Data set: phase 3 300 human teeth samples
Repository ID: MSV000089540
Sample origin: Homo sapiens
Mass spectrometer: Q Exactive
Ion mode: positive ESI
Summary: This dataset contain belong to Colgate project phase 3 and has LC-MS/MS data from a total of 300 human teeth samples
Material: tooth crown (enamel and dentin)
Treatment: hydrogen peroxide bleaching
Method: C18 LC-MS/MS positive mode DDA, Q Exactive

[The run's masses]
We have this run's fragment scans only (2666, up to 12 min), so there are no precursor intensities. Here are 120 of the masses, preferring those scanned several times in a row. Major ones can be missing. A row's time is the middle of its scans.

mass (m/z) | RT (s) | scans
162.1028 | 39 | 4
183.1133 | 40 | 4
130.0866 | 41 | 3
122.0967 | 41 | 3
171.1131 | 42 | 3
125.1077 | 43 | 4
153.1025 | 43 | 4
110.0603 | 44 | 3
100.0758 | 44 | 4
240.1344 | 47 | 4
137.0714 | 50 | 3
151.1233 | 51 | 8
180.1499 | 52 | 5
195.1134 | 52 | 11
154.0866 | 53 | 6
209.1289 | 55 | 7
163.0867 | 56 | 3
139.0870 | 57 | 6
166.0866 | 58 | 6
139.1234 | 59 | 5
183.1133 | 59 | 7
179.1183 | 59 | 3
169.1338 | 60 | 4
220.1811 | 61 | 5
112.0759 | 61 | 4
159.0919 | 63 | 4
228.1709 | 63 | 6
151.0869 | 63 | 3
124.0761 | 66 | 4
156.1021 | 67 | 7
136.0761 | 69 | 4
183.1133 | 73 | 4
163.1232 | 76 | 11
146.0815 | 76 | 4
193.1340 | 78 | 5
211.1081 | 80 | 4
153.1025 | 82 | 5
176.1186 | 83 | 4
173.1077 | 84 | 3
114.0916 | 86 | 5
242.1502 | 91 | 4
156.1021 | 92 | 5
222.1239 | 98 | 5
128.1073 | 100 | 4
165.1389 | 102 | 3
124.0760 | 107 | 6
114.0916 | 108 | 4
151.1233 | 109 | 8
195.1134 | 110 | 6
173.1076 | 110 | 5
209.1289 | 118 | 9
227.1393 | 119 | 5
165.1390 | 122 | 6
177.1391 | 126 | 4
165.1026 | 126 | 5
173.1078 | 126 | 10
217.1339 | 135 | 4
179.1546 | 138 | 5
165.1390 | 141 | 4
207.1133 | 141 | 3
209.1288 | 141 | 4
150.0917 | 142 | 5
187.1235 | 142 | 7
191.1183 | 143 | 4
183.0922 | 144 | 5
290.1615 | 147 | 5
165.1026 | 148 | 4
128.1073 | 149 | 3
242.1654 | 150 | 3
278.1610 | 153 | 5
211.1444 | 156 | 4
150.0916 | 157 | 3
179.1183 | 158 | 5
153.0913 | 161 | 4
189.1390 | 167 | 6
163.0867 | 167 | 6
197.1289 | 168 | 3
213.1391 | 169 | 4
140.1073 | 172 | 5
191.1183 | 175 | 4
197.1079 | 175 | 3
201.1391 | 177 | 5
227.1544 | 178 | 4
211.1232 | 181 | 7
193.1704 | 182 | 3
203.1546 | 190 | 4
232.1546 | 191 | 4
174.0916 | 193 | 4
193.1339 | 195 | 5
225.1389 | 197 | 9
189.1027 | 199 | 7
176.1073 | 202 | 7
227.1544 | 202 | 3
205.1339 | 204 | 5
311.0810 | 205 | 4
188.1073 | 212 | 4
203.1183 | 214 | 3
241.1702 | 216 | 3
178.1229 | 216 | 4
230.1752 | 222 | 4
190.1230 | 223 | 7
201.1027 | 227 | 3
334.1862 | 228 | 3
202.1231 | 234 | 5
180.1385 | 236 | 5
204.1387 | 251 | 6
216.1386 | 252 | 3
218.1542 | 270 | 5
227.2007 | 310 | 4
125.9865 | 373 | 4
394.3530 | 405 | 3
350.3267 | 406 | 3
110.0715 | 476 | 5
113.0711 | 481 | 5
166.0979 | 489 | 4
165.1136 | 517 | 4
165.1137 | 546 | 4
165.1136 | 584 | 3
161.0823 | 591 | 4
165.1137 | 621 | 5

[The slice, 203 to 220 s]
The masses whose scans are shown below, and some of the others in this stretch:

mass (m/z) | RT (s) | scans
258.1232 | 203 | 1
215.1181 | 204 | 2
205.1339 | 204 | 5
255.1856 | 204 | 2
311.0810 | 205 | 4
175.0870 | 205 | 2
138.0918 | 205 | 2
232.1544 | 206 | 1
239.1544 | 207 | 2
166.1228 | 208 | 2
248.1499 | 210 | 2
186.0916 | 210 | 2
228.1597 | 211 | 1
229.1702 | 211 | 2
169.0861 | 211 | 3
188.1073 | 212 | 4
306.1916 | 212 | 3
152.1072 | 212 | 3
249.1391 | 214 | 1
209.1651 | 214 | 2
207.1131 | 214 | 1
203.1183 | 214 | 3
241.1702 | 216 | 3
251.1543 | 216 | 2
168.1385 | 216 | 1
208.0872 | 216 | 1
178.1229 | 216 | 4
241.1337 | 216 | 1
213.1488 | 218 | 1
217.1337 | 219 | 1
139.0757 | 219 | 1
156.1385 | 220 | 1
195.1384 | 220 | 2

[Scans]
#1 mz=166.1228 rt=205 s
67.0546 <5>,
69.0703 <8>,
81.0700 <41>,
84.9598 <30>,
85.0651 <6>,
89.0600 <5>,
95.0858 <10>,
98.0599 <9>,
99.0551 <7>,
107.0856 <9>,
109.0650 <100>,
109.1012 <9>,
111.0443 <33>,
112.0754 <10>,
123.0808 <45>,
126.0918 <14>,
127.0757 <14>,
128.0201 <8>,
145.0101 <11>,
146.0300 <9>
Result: The ion is C10H16NO+.

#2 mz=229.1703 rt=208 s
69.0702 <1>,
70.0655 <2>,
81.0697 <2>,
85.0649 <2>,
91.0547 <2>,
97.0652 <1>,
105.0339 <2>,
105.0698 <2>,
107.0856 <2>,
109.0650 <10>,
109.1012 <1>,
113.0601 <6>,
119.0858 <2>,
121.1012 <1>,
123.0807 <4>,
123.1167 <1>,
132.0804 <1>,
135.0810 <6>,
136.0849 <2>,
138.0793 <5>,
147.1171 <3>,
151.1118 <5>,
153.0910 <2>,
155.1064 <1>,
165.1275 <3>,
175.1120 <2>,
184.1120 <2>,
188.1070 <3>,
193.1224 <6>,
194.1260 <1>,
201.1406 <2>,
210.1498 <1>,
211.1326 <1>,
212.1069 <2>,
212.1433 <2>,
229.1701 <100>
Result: Losses from the precursor: NH3 to 212.1433, C2H7N to 184.1120. Low-mass fragments fit 147.1171 C11H15+, 119.0858 C9H11+, 107.0856 C8H11+, 105.0698 C8H9+, 91.0547 C7H7+.

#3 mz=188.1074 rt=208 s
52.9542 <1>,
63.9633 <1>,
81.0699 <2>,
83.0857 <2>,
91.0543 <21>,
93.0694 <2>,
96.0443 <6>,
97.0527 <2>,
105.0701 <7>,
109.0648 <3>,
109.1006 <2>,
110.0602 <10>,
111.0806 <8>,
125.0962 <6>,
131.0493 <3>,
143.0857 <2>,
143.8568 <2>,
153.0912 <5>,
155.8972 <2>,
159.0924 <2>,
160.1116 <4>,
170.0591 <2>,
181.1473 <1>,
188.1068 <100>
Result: The ion is C12H14NO+.

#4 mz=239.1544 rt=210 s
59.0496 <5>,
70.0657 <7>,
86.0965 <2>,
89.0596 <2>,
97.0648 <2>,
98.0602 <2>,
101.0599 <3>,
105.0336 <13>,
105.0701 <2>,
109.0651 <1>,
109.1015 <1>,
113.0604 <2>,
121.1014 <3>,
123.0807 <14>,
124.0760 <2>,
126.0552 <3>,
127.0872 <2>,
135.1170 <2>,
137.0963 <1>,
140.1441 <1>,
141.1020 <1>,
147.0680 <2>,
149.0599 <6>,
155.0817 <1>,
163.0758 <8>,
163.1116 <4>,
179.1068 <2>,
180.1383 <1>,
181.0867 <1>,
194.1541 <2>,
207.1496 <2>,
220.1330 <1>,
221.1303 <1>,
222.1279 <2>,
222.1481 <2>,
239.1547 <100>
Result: Losses from the precursor: NH3 to 222.1279. Low-mass fragments fit 121.1014 C9H13+, 105.0701 C8H9+, 86.0965 C5H12N+, 70.0657 C4H8N+, 59.0496 C3H7O+.

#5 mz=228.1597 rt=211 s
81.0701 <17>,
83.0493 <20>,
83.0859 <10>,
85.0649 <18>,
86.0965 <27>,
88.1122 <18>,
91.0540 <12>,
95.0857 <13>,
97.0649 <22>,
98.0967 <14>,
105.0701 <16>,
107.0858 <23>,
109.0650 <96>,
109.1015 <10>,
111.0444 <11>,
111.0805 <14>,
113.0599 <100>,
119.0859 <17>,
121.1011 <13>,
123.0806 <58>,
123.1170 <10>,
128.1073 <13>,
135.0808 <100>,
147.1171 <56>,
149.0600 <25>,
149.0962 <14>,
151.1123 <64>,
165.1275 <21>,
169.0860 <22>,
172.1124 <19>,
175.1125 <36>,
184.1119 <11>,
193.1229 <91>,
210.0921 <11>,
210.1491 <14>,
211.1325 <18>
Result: The ion is C12H22NO3+.

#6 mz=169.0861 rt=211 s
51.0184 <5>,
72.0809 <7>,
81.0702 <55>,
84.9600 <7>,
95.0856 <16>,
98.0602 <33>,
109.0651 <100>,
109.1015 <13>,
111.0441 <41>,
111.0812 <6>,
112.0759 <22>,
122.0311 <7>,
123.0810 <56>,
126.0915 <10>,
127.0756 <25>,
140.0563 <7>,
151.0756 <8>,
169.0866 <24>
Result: Ion C9H13O3+, likely [M+H]+ of C9H12O3; structure open.
Candidates for C9H12O3 [M+H]+, with the chance of each: 3-methyl-2-(3-oxobutyl)-2H-furan-5-one, CC(=O)CCC1OC(=O)C=C1C: 40% | 3,5-dimethyl-5-(2-oxopropyl)furan-2-one, CC(=O)CC1(C)C=C(C)C(=O)O1: 10% | CC(=O)CCC1=C(C)COC1=O (in silico): 5% | other: 45%

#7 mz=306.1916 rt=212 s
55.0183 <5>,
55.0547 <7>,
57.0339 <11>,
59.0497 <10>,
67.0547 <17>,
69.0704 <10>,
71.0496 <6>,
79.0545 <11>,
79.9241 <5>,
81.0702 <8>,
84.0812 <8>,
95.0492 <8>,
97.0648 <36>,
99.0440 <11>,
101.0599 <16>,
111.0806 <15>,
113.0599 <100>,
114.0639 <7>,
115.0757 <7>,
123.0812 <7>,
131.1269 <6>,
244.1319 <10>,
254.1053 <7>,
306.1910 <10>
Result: Ion C14H28NO6+, likely [M+NH4]+ of C14H24O6; structure open.

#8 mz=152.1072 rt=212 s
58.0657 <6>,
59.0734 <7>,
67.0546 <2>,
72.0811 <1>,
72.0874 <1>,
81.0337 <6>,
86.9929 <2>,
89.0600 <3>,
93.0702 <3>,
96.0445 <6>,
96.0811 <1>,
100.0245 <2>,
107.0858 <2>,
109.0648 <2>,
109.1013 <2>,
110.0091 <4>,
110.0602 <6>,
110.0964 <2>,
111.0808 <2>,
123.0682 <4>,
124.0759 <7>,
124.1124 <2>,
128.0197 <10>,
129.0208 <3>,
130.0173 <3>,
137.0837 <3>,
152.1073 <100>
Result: Losses from the precursor: C2H4 to 124.0759, C3H6 to 110.0602, CH3NO to 107.0858, C4H8 to 96.0445. The ion is C9H14NO+.

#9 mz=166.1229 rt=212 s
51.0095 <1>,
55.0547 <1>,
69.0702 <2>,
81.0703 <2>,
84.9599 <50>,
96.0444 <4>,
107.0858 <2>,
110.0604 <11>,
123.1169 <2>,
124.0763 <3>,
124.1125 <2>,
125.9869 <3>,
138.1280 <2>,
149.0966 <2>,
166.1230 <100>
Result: Losses from the precursor: C4H8 to 110.0604. Ion formula probably C10H16NO+.

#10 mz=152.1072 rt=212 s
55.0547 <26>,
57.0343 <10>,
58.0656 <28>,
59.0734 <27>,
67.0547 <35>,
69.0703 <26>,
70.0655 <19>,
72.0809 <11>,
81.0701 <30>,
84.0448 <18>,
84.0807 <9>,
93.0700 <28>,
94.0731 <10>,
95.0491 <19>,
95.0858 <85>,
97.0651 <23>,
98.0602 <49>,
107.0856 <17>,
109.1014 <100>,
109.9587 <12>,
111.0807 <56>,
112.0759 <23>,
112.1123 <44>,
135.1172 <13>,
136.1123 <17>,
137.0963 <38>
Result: The ion is C9H14NO+.

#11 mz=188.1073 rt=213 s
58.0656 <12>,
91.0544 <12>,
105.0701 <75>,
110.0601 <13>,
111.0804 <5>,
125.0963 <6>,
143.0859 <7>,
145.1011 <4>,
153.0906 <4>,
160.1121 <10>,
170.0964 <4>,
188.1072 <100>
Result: The ion is C12H14NO+.

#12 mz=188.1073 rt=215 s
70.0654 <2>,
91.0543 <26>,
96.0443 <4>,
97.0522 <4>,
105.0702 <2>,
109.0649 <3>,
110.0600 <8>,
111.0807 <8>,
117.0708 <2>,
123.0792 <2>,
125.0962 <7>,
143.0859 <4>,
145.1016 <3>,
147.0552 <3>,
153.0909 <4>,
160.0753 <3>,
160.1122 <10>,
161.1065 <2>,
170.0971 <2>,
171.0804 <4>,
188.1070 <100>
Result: The ion is C12H14NO+.

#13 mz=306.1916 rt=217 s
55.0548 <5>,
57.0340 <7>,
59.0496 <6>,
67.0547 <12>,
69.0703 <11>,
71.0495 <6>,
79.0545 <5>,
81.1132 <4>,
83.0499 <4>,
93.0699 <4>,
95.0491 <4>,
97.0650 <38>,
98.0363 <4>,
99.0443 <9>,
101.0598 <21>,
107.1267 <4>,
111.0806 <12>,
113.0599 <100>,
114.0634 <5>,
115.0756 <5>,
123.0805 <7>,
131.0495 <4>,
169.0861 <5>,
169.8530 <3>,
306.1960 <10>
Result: Ion C14H28NO6+, likely [M+NH4]+ of C14H24O6; structure open.

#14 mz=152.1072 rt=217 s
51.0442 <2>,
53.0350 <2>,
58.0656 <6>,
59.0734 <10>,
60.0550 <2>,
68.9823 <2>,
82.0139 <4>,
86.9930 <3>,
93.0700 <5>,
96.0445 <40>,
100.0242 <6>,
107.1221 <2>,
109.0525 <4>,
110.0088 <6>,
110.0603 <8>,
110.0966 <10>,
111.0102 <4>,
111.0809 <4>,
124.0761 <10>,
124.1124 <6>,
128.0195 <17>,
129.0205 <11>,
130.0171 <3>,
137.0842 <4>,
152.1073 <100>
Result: The ion is C9H14NO+.

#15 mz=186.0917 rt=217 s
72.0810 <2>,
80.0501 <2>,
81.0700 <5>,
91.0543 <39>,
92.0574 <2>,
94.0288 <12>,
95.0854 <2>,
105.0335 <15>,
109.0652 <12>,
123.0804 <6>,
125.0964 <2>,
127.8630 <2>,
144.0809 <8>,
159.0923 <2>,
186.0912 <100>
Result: The ion is C12H12NO+.

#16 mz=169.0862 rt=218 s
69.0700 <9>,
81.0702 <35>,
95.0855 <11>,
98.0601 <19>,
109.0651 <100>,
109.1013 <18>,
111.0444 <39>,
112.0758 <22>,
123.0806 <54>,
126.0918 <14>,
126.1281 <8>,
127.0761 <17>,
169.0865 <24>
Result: The ion is C9H13O3+.

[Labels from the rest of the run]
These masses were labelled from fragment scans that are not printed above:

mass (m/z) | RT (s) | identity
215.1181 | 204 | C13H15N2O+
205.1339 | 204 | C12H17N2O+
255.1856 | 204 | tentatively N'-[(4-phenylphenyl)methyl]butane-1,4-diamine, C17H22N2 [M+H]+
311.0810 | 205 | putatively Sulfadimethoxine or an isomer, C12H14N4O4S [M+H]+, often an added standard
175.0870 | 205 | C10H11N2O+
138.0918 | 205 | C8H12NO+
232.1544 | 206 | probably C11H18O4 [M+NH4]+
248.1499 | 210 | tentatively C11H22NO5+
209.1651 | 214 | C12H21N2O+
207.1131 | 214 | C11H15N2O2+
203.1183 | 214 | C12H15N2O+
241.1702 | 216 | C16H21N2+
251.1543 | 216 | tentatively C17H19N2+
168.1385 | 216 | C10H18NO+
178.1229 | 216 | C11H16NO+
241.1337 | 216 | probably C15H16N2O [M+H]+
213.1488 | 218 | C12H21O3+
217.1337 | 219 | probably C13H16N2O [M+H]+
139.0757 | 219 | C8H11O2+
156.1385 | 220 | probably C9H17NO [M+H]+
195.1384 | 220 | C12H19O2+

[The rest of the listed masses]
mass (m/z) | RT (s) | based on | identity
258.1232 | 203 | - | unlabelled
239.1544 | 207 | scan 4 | unlabelled
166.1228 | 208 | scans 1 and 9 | C10H16NO+
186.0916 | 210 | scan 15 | C12H12NO+
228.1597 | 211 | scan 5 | C12H22NO3+
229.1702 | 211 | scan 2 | unlabelled
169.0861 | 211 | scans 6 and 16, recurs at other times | probably C9H12O3 [M+H]+ (perhaps background, or a peak's tail)
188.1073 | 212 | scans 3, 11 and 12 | C12H14NO+
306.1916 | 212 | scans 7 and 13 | probably C14H24O6 [M+NH4]+
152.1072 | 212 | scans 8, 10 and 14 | C9H14NO+
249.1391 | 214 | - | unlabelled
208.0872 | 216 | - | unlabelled